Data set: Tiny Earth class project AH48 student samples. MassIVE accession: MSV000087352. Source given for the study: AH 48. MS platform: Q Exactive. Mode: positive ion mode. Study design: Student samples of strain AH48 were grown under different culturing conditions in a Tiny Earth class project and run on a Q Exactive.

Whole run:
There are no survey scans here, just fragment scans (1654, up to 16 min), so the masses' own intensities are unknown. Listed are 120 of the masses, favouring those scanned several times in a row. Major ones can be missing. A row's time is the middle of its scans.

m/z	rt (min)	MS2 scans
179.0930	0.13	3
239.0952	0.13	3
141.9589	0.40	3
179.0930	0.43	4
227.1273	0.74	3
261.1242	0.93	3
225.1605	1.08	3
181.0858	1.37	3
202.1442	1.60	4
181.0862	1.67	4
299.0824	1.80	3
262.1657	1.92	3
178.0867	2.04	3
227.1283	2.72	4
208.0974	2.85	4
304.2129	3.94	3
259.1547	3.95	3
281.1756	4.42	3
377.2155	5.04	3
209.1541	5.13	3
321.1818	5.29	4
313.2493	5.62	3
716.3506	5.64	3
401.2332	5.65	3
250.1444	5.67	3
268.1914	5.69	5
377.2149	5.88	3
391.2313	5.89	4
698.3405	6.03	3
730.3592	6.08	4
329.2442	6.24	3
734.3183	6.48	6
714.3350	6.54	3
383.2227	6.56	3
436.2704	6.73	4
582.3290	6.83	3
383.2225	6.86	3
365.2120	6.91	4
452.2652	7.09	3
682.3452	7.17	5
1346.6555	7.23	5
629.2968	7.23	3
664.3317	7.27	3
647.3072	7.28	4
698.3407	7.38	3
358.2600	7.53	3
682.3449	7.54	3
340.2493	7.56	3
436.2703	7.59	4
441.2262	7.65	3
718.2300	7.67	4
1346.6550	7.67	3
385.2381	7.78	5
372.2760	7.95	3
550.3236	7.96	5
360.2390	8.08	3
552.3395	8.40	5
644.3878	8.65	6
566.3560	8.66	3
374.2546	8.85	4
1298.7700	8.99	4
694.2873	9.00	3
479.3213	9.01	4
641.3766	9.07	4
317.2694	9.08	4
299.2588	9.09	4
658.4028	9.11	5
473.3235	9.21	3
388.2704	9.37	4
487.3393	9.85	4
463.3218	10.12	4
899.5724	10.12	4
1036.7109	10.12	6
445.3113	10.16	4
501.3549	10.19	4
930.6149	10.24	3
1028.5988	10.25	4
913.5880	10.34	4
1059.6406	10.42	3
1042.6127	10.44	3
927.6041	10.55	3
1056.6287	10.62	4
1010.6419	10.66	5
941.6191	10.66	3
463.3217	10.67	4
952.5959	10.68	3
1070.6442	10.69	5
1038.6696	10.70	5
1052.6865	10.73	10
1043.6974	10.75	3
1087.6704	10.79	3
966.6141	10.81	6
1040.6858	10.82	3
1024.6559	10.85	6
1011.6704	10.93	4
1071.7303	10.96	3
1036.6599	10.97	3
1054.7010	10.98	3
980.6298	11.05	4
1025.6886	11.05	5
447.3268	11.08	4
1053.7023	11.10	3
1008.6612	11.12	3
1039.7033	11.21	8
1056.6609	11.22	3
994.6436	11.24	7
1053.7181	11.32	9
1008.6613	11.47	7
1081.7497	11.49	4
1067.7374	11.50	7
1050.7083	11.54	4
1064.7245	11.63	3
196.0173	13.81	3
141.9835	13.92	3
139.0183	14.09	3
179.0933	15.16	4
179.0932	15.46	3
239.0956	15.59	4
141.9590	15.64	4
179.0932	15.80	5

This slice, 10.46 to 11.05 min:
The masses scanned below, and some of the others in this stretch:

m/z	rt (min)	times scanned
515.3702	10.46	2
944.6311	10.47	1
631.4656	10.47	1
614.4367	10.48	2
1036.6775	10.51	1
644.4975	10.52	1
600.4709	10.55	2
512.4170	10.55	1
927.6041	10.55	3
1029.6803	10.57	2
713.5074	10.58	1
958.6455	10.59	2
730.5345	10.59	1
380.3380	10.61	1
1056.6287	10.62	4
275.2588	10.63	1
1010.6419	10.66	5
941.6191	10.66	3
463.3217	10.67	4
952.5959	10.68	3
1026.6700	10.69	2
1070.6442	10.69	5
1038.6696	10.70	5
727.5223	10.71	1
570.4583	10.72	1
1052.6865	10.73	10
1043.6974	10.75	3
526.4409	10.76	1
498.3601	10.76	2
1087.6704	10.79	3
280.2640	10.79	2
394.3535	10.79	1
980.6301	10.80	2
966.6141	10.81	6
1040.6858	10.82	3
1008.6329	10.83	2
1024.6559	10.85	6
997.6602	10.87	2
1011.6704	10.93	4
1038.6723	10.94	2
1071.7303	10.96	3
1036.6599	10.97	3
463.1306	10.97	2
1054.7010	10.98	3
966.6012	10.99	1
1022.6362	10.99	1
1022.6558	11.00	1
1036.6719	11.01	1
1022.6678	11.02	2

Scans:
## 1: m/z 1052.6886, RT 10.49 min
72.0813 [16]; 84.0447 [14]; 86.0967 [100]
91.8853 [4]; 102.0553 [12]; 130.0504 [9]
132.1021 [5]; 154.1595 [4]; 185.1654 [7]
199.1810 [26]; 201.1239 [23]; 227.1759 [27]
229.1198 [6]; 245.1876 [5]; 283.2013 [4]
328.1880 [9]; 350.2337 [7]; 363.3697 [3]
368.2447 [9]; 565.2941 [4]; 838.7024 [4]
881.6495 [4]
C53H94N7O14+; most likely C53H90N6O14 as [M+NH4]+. No structure assigned. Class: Peptidomimetics.
Fragment ions: 245.1876: C12H25N2O3+ | 227.1759: C12H23N2O2+ | 201.1239: C9H17N2O3+ | 199.1810: C11H23N2O+ | 185.1654: C10H21N2O+ | 132.1021: C6H14NO2+ | 130.0504: C5H8NO3+ | 102.0553: C4H8NO2+ | 86.0967: C5H12N+ | 84.0447: C4H6NO+ | 72.0813: C4H10N+

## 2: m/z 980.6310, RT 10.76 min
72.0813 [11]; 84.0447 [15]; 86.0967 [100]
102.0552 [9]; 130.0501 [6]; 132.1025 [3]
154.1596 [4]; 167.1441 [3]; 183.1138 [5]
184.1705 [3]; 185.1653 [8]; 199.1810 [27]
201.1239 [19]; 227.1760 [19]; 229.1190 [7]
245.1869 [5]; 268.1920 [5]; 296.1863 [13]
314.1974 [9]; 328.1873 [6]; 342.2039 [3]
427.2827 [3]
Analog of Surfactin B (CC(C)CCCCCCCCC1CC(=O)NC(CCC(=O)O)C(=O)NC(CC(C)C)C(=O)NC(CC(C)C)C(=O)NC(C(C)C)C(=O)NC(CC(=O)O)C(=O)NC(CC(C)C)C(=O)NC(CC(C)C)C(=O)O1); mass difference -42.0470, -C3H6. Likely C49H85N7O13, observed as [M+H]+. Probably C3H6 fewer (shorter chain); the site is not known.
Fragment ions: 328.1873: C15H26N3O5+ | 296.1863: C16H26NO4+ | 268.1920: C15H26NO3+ | 245.1869: C12H25N2O3+ | 229.1190: C10H17N2O4+ | 227.1760: C12H23N2O2+ | 201.1239: C9H17N2O3+ | 199.1810: C11H23N2O+ | 185.1653: C10H21N2O+ | 184.1705: C11H22NO+ | 183.1138: C9H15N2O2+ | 167.1441: C11H19O+ | 154.1596: C10H20N+ | 132.1025: C6H14NO2+ | 130.0501: C5H8NO3+ | 102.0552: C4H8NO2+ | 86.0967: C5H12N+ | 84.0447: C4H6NO+

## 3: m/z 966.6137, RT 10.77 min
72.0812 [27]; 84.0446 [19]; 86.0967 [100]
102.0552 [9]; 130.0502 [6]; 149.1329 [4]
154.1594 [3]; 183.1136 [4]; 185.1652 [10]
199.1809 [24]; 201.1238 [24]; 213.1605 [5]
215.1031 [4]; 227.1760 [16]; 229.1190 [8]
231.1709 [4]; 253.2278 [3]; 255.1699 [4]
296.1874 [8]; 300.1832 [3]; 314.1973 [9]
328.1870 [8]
Level 3: related to the [M+H]+ ion of Surfactin B, CC(C)CCCCCCCCC1CC(=O)NC(CCC(=O)O)C(=O)NC(CC(C)C)C(=O)NC(CC(C)C)C(=O)NC(C(C)C)C(=O)NC(CC(=O)O)C(=O)NC(CC(C)C)C(=O)NC(CC(C)C)C(=O)O1, with -C4H8 (-56.0626 Da). Formula C48H83N7O13, [M+H]+. The link is tentative.
Fragment ions: 328.1870: C15H26N3O5+ | 300.1832: C16H22N5O+ | 253.2278: C15H29N2O+ | 229.1190: C10H17N2O4+ | 227.1760: C12H23N2O2+ | 215.1031: C9H15N2O4+ | 213.1605: C11H21N2O2+ | 201.1238: C9H17N2O3+ | 199.1809: C11H23N2O+ | 185.1652: C10H21N2O+ | 183.1136: C9H15N2O2+ | 154.1594: C10H20N+ | 130.0502: C5H8NO3+ | 102.0552: C4H8NO2+ | 86.0967: C5H12N+ | 84.0446: C4H6NO+

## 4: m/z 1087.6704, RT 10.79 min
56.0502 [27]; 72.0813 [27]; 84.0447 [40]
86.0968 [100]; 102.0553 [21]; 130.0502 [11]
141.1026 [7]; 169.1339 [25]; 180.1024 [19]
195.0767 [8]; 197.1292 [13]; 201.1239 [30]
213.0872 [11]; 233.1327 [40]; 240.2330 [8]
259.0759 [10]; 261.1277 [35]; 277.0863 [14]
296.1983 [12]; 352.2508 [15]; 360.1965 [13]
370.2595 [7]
Ion formula probably C52H95N8O14S+. Another ion of the same compound would help confirm this.
Fragment ions: 296.1983: C15H26N3O3+ | 240.2330: C15H30NO+ | 213.0872: C9H13N2O4+ | 201.1239: C9H17N2O3+ | 169.1339: C9H17N2O+ | 141.1026: C7H13N2O+ | 130.0502: C5H8NO3+ | 102.0553: C4H8NO2+ | 86.0968: C5H12N+ | 84.0447: C4H6NO+ | 72.0813: C4H10N+ | 56.0502: C3H6N+

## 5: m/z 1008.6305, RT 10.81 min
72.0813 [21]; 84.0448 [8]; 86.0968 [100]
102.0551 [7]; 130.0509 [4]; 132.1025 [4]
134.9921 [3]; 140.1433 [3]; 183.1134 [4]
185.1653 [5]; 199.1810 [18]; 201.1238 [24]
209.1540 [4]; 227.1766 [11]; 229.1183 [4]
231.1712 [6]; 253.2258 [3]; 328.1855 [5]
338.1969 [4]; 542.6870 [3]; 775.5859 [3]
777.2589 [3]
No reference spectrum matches. No confident formula. Fragments with one fitting formula: 102.0551 C4H8NO2+, 86.0968 C5H12N+, 84.0448 C4H6NO+, 72.0813 C4H10N+.

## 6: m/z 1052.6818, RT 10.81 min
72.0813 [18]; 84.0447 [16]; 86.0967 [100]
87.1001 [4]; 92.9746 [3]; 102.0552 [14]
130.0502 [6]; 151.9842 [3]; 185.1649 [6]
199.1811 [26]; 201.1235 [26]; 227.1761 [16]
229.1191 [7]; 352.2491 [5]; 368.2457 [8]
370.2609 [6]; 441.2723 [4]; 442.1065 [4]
C53H94N7O14+; most likely C53H90N6O14 as [M+NH4]+. No structure assigned. Class: Peptidomimetics.
Fragment ions: 229.1191: C10H17N2O4+ | 227.1761: C12H23N2O2+ | 201.1235: C9H17N2O3+ | 199.1811: C11H23N2O+ | 185.1649: C10H21N2O+ | 130.0502: C5H8NO3+ | 102.0552: C4H8NO2+ | 86.0967: C5H12N+ | 84.0447: C4H6NO+ | 72.0813: C4H10N+

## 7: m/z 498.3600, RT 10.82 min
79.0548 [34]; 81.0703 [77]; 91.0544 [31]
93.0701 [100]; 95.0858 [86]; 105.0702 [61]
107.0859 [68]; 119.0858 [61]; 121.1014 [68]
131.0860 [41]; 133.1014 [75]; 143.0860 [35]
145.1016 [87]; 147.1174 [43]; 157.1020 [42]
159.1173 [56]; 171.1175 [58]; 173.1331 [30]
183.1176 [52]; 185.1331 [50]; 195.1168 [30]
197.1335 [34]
C31H48NO4+; most likely C31H44O4 as [M+NH4]+. No structure assigned.
Fragment ions: 197.1335: C15H17+ | 195.1168: C15H15+ | 185.1331: C14H17+ | 183.1176: C14H15+ | 173.1331: C13H17+ | 171.1175: C13H15+ | 159.1173: C12H15+ | 157.1020: C12H13+ | 147.1174: C11H15+ | 145.1016: C11H13+ | 143.0860: C11H11+ | 133.1014: C10H13+ | 131.0860: C10H11+ | 121.1014: C9H13+ | 119.0858: C9H11+ | 107.0859: C8H11+ | 105.0702: C8H9+ | 95.0858: C7H11+ | 93.0701: C7H9+ | 91.0544: C7H7+ | 81.0703: C6H9+ | 79.0548: C6H7+

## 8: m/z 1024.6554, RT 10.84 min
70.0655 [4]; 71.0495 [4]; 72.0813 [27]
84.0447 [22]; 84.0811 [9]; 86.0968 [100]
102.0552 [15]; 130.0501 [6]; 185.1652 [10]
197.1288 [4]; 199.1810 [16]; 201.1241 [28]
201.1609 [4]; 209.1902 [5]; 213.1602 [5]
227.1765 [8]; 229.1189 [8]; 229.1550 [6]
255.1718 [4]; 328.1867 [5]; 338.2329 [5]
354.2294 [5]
Composition C51H90N7O14+; not identified further. Class: Peptidomimetics.
Fragment ions: 338.2329: C19H32NO4+ | 328.1867: C15H26N3O5+ | 255.1718: C13H23N2O3+ | 229.1550: C11H21N2O3+ | 229.1189: C10H17N2O4+ | 227.1765: C12H23N2O2+ | 213.1602: C11H21N2O2+ | 209.1902: C14H25O+ | 201.1241: C9H17N2O3+ | 199.1810: C11H23N2O+ | 197.1288: C10H17N2O2+ | 185.1652: C10H21N2O+ | 130.0501: C5H8NO3+ | 102.0552: C4H8NO2+ | 86.0968: C5H12N+ | 84.0811: C5H10N+ | 84.0447: C4H6NO+ | 72.0813: C4H10N+ | 70.0655: C4H8N+

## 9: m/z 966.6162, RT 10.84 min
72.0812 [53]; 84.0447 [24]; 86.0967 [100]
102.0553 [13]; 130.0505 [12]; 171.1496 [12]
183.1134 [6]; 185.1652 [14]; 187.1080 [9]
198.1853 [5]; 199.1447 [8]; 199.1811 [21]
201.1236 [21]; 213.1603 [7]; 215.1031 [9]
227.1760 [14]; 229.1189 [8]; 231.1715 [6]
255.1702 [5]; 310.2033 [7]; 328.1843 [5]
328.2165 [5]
Composition C48H84N7O13+; not identified further. Class: Peptidomimetics.
Fragment ions: 328.1843: C10H26N5O7+ | 255.1702: C13H23N2O3+ | 231.1715: C11H23N2O3+ | 229.1189: C10H17N2O4+ | 227.1760: C12H23N2O2+ | 215.1031: C9H15N2O4+ | 213.1603: C11H21N2O2+ | 201.1236: C9H17N2O3+ | 199.1811: C11H23N2O+ | 199.1447: C10H19N2O2+ | 198.1853: C12H24NO+ | 187.1080: C8H15N2O3+ | 185.1652: C10H21N2O+ | 183.1134: C9H15N2O2+ | 171.1496: C9H19N2O+ | 130.0505: C5H8NO3+ | 102.0553: C4H8NO2+ | 86.0967: C5H12N+ | 84.0447: C4H6NO+ | 72.0812: C4H10N+

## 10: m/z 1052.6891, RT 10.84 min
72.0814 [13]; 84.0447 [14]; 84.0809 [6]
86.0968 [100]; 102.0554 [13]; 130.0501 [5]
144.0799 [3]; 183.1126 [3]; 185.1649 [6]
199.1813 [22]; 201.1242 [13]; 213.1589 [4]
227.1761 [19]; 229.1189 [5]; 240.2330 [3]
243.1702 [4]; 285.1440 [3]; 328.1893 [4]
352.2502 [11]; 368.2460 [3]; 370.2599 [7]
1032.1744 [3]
C53H94N7O14+; most likely C53H90N6O14 as [M+NH4]+. No structure assigned. Class: Peptidomimetics.
Fragment ions: 229.1189: C10H17N2O4+ | 227.1761: C12H23N2O2+ | 201.1242: C9H17N2O3+ | 199.1813: C11H23N2O+ | 185.1649: C10H21N2O+ | 130.0501: C5H8NO3+ | 102.0554: C4H8NO2+ | 86.0968: C5H12N+ | 84.0809: C5H10N+ | 84.0447: C4H6NO+ | 72.0814: C4H10N+

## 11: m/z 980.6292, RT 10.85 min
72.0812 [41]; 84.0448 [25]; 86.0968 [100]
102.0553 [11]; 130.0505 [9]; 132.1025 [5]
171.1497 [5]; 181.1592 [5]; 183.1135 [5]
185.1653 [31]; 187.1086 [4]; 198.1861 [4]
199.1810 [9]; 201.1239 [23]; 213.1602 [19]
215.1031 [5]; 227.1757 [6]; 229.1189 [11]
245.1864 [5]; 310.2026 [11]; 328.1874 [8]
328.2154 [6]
Composition C49H86N7O13+; not identified further. Class: Peptidomimetics.
Fragment ions: 328.1874: C15H26N3O5+ | 245.1864: C12H25N2O3+ | 229.1189: C10H17N2O4+ | 227.1757: C12H23N2O2+ | 215.1031: C9H15N2O4+ | 213.1602: C11H21N2O2+ | 201.1239: C9H17N2O3+ | 199.1810: C11H23N2O+ | 198.1861: C12H24NO+ | 185.1653: C10H21N2O+ | 183.1135: C9H15N2O2+ | 181.1592: C12H21O+ | 171.1497: C9H19N2O+ | 132.1025: C6H14NO2+ | 130.0505: C5H8NO3+ | 102.0553: C4H8NO2+ | 86.0968: C5H12N+ | 84.0448: C4H6NO+ | 72.0812: C4H10N+

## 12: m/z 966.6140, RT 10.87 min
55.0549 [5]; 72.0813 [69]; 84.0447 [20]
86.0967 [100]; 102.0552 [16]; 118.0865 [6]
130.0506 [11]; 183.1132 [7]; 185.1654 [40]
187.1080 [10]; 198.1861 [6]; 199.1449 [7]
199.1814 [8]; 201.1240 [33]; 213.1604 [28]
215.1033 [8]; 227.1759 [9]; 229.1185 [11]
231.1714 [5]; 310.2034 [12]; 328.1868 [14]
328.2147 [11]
Composition C48H84N7O13+; not identified further. Class: Peptidomimetics.
Fragment ions: 328.2147: C18H26N5O+ | 328.1868: C15H26N3O5+ | 231.1714: C11H23N2O3+ | 229.1185: C10H17N2O4+ | 227.1759: C12H23N2O2+ | 215.1033: C9H15N2O4+ | 213.1604: C11H21N2O2+ | 201.1240: C9H17N2O3+ | 199.1814: C11H23N2O+ | 199.1449: C10H19N2O2+ | 198.1861: C12H24NO+ | 187.1080: C8H15N2O3+ | 185.1654: C10H21N2O+ | 183.1132: C9H15N2O2+ | 130.0506: C5H8NO3+ | 118.0865: C5H12NO2+ | 102.0552: C4H8NO2+ | 86.0967: C5H12N+ | 84.0447: C4H6NO+ | 72.0813: C4H10N+ | 55.0549: C4H7+

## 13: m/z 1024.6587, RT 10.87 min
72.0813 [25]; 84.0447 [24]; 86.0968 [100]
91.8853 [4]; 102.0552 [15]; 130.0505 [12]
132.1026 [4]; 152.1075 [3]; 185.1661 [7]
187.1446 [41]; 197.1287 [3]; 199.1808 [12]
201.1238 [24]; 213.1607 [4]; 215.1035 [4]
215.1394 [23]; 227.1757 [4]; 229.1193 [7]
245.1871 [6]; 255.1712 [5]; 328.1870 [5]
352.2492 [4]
Composition C51H90N7O14+; not identified further. Class: Peptidomimetics.
Fragment ions: 328.1870: C15H26N3O5+ | 255.1712: C13H23N2O3+ | 245.1871: C12H25N2O3+ | 215.1394: C10H19N2O3+ | 201.1238: C9H17N2O3+ | 199.1808: C11H23N2O+ | 187.1446: C9H19N2O2+ | 185.1661: C10H21N2O+ | 132.1026: C6H14NO2+ | 130.0505: C5H8NO3+ | 102.0552: C4H8NO2+ | 86.0968: C5H12N+ | 84.0447: C4H6NO+ | 72.0813: C4H10N+

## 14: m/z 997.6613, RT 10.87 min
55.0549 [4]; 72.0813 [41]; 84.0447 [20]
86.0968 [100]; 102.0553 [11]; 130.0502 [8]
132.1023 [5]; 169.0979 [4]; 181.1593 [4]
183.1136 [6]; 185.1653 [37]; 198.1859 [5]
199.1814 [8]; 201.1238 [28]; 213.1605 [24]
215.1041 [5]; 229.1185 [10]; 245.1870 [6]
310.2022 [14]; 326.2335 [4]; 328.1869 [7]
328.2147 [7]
Elutes with scan 2, and the two masses fit one molecule, C49H85N7O13, as [M+H]+ there and [M+NH4]+ here. Going by this scan only: Ion formula probably C50H90N7O13+. What was isolated is the M+1 isotope of that ion.

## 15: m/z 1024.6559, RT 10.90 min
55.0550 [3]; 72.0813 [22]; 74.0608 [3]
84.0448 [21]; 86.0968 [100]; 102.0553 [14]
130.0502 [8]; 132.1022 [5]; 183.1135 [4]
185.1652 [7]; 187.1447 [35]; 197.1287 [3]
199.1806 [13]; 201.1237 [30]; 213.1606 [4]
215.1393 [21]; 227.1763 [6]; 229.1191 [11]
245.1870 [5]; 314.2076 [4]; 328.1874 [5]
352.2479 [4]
Composition C51H90N7O14+; not identified further. Class: Peptidomimetics.
Fragment ions: 328.1874: C15H26N3O5+ | 314.2076: C15H28N3O4+ | 245.1870: C12H25N2O3+ | 229.1191: C10H17N2O4+ | 227.1763: C12H23N2O2+ | 215.1393: C10H19N2O3+ | 201.1237: C9H17N2O3+ | 199.1806: C11H23N2O+ | 187.1447: C9H19N2O2+ | 185.1652: C10H21N2O+ | 132.1022: C6H14NO2+ | 130.0502: C5H8NO3+ | 102.0553: C4H8NO2+ | 86.0968: C5H12N+ | 84.0448: C4H6NO+ | 72.0813: C4H10N+

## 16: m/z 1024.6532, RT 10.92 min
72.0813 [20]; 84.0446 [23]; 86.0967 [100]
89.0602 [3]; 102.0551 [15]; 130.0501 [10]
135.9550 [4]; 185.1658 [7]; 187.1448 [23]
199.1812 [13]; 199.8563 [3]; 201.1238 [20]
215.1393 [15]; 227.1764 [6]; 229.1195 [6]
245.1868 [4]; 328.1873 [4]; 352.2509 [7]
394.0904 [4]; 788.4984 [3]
C51H90N7O14+; most likely C51H89N7O14 as [M+H]+. No structure assigned. Class: Peptidomimetics.
Fragment ions: 352.2509: C21H30N5+ | 328.1873: C15H26N3O5+ | 245.1868: C12H25N2O3+ | 227.1764: C12H23N2O2+ | 215.1393: C10H19N2O3+ | 201.1238: C9H17N2O3+ | 199.1812: C11H23N2O+ | 187.1448: C9H19N2O2+ | 185.1658: C10H21N2O+ | 130.0501: C5H8NO3+ | 102.0551: C4H8NO2+ | 86.0967: C5H12N+ | 84.0446: C4H6NO+ | 72.0813: C4H10N+

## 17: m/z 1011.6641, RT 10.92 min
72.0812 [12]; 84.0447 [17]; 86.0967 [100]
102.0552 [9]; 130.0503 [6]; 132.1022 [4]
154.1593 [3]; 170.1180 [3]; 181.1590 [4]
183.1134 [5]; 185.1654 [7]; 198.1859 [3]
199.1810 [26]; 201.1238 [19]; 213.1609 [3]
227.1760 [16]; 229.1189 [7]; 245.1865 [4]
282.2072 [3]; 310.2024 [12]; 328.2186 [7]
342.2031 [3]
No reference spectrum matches. No confident formula. Fragments with one fitting formula: 130.0503 C5H8NO3+, 102.0552 C4H8NO2+, 86.0967 C5H12N+, 84.0447 C4H6NO+, 72.0812 C4H10N+.

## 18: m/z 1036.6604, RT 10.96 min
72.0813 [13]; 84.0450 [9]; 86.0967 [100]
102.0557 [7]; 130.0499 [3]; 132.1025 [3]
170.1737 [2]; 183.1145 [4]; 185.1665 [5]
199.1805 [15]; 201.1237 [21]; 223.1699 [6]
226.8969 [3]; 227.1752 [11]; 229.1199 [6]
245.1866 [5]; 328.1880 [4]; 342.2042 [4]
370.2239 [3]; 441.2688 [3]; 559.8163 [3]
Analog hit: Surfactin B | CC(C)CCCCCCCCC1CC(=O)NC(CCC(=O)O)C(=O)NC(CC(C)C)C(=O)NC(CC(C)C)C(=O)NC(C(C)C)C(=O)NC(CC(=O)O)C(=O)NC(CC(C)C)C(=O)NC(CC(C)C)C(=O)O1 | [M+H]+ | delta +13.9793 | +O -H2. So [M+H]+ of C52H89N7O14. The scaffold is a hypothesis.
Fragment ions: 245.1866: C12H25N2O3+ | 229.1199: C11H13N6+ | 227.1752: C12H23N2O2+ | 223.1699: C14H23O2+ | 201.1237: C9H17N2O3+ | 199.1805: C11H23N2O+ | 132.1025: C6H14NO2+ | 130.0499: C5H8NO3+ | 102.0557: C4H8NO2+ | 86.0967: C5H12N+ | 84.0450: C4H6NO+

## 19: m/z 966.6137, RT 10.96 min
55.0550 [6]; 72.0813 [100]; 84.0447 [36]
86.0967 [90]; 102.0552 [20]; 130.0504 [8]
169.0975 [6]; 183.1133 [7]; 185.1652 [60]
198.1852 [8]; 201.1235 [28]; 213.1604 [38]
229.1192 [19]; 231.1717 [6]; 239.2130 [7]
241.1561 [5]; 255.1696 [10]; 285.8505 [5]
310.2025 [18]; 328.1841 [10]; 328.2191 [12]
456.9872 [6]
Composition C48H84N7O13+; not identified further. Class: Peptidomimetics.
Fragment ions: 328.2191: C11H30N5O6+ | 328.1841: C10H26N5O7+ | 241.1561: C12H21N2O3+ | 239.2130: C14H27N2O+ | 231.1717: C11H23N2O3+ | 229.1192: C10H17N2O4+ | 213.1604: C11H21N2O2+ | 201.1235: C9H17N2O3+ | 198.1852: C12H24NO+ | 185.1652: C10H21N2O+ | 183.1133: C9H15N2O2+ | 169.0975: C8H13N2O2+ | 130.0504: C5H8NO3+ | 102.0552: C4H8NO2+ | 86.0967: C5H12N+ | 84.0447: C4H6NO+ | 72.0813: C4H10N+ | 55.0550: C4H7+

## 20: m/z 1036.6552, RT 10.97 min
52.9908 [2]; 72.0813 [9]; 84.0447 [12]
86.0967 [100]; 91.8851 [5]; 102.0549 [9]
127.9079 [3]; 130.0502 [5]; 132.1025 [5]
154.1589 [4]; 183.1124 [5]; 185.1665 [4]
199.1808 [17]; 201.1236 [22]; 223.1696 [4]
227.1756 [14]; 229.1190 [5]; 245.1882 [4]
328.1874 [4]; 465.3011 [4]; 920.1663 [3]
Level 3: related to the [M+H]+ ion of Surfactin B, CC(C)CCCCCCCCC1CC(=O)NC(CCC(=O)O)C(=O)NC(CC(C)C)C(=O)NC(CC(C)C)C(=O)NC(C(C)C)C(=O)NC(CC(=O)O)C(=O)NC(CC(C)C)C(=O)NC(CC(C)C)C(=O)O1, with +O -H2 (+13.9793 Da). So [M+H]+ of C52H89N7O14. The scaffold is a hypothesis.
Fragment ions: 328.1874: C15H26N3O5+ | 229.1190: C10H17N2O4+ | 227.1756: C12H23N2O2+ | 223.1696: C14H23O2+ | 201.1236: C9H17N2O3+ | 199.1808: C11H23N2O+ | 183.1124: C9H15N2O2+ | 154.1589: C10H20N+ | 132.1025: C6H14NO2+ | 130.0502: C5H8NO3+ | 102.0549: C4H8NO2+ | 86.0967: C5H12N+ | 84.0447: C4H6NO+

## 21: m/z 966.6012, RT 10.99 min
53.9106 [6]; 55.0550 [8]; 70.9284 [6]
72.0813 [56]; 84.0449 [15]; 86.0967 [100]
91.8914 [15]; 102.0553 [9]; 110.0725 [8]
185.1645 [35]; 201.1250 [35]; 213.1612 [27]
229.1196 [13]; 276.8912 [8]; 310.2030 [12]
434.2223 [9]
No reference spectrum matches. No confident formula. Fragments with one fitting formula: 102.0553 C4H8NO2+, 86.0967 C5H12N+, 84.0449 C4H6NO+, 72.0813 C4H10N+, 55.0550 C4H7+.

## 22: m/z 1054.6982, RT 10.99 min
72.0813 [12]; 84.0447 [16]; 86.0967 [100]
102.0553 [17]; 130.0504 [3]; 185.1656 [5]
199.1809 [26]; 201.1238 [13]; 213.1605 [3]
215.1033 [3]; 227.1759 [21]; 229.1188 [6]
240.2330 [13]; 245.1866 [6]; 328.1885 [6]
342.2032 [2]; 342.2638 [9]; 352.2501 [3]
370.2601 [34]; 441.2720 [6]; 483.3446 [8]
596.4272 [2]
Tentatively CCC(C)CCCCCCCCC(O)CC(=O)NC(CCC(=O)O)C(=O)NC(CC(C)C)C(=O)NC(CC(C)C)C(=O)NC(C(=O)NC(CC(=O)O)C(=O)NC(CC(C)C)C(=O)NC(CC(C)C)C(=O)O)C(C)C or a related isomer (C53H95N7O14, [M+H]+). Class: Carboxylic acids and derivatives.
Fragment ions: 342.2638: C19H36NO4+ | 245.1866: C12H25N2O3+ | 240.2330: C15H30NO+ | 229.1188: C10H17N2O4+ | 227.1759: C12H23N2O2+ | 201.1238: C9H17N2O3+ | 199.1809: C11H23N2O+ | 185.1656: C10H21N2O+ | 102.0553: C4H8NO2+ | 86.0967: C5H12N+ | 84.0447: C4H6NO+ | 72.0813: C4H10N+
Possible structures for C53H95N7O14 [M+H]+ (probability): CCC(C)CCCCCCCCC(O)CC(=O)NC(CCC(=O)O)C(=O)NC(CC(C)C)C(=O)NC(CC(C)C)C(=O)NC(C(=O)NC(CC(=O)O)C(=O)NC(CC(C)C)C(=O)NC(CC(C)C)C(=O)O)C(C)C: 19% | CC(C)CCCCCCCCCC(O)CC(=O)NC(CCC(=O)O)C(=O)NC(CC(C)C)C(=O)NC(CC(C)C)C(=O)NC(C(=O)NC(CC(=O)O)C(=O)NC(CC(C)C)C(=O)NC(CC(C)C)C(=O)O)C(C)C: 12% | Gageostatin B, CCC(C)CC(C)CCCCCC(O)CC(=O)NC(CCC(=O)O)C(=O)NC(CC(C)C)C(=O)NC(CC(C)C)C(=O)NC(C(=O)NC(CC(=O)O)C(=O)NC(CC(C)C)C(=O)NC(CC(C)C)C(=O)O)C(C)C: 5% | not listed: 64%

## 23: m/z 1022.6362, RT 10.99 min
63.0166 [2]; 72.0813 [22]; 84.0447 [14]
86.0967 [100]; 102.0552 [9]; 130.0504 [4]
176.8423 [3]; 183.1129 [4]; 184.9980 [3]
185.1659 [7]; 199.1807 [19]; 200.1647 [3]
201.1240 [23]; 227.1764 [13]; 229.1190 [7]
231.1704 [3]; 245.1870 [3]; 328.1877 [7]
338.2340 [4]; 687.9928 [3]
Ion formula probably C51H88N7O14+.
Fragment ions: 229.1190: C10H17N2O4+ | 227.1764: C12H23N2O2+ | 201.1240: C9H17N2O3+ | 199.1807: C11H23N2O+ | 185.1659: C10H21N2O+ | 102.0552: C4H8NO2+ | 86.0967: C5H12N+ | 84.0447: C4H6NO+ | 72.0813: C4H10N+

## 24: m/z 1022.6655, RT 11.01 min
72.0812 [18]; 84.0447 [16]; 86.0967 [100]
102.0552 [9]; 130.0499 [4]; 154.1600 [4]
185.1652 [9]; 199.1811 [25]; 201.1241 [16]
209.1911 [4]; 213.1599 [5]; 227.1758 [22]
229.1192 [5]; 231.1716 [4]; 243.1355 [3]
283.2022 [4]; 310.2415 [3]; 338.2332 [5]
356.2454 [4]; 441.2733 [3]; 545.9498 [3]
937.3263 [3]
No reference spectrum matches. No confident formula. Fragments with one fitting formula: 102.0552 C4H8NO2+, 86.0967 C5H12N+, 84.0447 C4H6NO+, 72.0812 C4H10N+.

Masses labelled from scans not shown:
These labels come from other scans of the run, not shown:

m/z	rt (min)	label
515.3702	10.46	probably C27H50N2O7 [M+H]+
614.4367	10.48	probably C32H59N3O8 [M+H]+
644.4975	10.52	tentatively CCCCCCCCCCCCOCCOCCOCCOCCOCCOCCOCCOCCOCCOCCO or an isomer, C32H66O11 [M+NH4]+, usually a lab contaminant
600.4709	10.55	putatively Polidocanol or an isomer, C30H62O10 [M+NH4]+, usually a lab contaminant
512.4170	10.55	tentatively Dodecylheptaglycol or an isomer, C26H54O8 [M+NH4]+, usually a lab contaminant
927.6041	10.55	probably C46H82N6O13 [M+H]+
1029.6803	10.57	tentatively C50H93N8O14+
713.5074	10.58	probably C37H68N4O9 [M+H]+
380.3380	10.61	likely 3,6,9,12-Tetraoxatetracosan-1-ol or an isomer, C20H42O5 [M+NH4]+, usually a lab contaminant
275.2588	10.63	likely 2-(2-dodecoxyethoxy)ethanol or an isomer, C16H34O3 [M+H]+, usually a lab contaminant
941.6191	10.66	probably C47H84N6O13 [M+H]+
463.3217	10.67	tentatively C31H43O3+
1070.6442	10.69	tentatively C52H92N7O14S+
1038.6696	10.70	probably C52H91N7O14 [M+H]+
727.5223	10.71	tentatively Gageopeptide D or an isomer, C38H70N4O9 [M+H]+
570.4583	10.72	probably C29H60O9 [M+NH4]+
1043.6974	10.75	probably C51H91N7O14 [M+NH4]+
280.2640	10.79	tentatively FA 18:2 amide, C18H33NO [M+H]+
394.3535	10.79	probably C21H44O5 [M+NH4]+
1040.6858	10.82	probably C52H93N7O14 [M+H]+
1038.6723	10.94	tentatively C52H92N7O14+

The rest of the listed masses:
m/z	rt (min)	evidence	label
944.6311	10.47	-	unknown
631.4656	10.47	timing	probably [M+NH4]+ of the molecule that gives 614.4367 (C32H59N3O8)
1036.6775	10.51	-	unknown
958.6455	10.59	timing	probably [M+NH4]+ of the molecule that gives 941.6191 (C47H84N6O13)
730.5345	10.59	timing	probably [M+NH4]+ of the molecule that gives 713.5074 (C37H68N4O9)
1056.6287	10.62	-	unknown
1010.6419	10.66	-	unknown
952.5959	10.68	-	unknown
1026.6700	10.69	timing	probably [M+H]+ of the molecule that gives 1043.6974 (C51H91N7O14)
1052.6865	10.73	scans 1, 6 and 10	probably C53H90N6O14 [M+NH4]+
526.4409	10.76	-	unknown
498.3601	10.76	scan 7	probably C31H44O4 [M+NH4]+
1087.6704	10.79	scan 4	tentatively C52H95N8O14S+
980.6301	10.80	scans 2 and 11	probably C49H85N7O13 [M+H]+
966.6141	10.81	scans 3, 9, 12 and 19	probably C48H83N7O13 [M+H]+
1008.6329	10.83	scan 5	unknown
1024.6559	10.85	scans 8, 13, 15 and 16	probably C51H89N7O14 [M+H]+
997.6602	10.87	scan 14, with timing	probably [M+NH4]+ of the molecule that gives 980.6301 (C49H85N7O13)
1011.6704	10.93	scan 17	unknown
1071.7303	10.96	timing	probably [M+NH4]+ of the molecule that gives 1054.7010 (C53H95N7O14)
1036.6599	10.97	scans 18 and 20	probably C52H89N7O14 [M+H]+
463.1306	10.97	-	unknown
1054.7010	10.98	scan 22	tentatively CCC(C)CCCCCCCCC(O)CC(=O)NC(CCC(=O)O)C(=O)NC(CC(C)C)C(=O)NC(CC(C)C)C(=O)NC(C(=O)NC(CC(=O)O)C(=O)NC(CC(C)C)C(=O)NC(CC(C)C)C(=O)O)C(C)C or an isomer, C53H95N7O14 [M+H]+
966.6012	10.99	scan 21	unknown
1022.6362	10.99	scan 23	tentatively C51H88N7O14+
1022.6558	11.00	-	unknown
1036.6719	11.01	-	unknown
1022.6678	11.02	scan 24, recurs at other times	unknown (perhaps background, or a peak's tail)

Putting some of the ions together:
- At 10.48 min, 2 masses probably come from one molecule, C32H59N3O8: 614.4367 [M+H]+ and 631.4656 [M+NH4]+.
- At 10.58 min, 2 masses probably come from one molecule, C37H68N4O9: 713.5074 [M+H]+ and 730.5345 [M+NH4]+.
- At 10.66 min, 2 masses probably come from one molecule, C47H84N6O13: 941.6191 [M+H]+ and 958.6455 [M+NH4]+.
- At 10.75 min, 2 masses probably come from one molecule, C51H91N7O14: 1043.6974 [M+NH4]+ and 1026.6700 [M+H]+.
- At 10.80 min, 2 masses probably come from one molecule, C49H85N7O13: 980.6301 [M+H]+ and 997.6602 [M+NH4]+.
- At 10.98 min, 2 masses probably come from one molecule, tentatively CCC(C)CCCCCCCCC(O)CC(=O)NC(CCC(=O)O)C(=O)NC(CC(C)C)C(=O)NC(CC(C)C)C(=O)NC(C(=O)NC(CC(=O)O)C(=O)NC(CC(C)C)C(=O)NC(CC(C)C)C(=O)O)C(C)C or an isomer (C53H95N7O14): 1054.7010 [M+H]+ and 1071.7303 [M+NH4]+.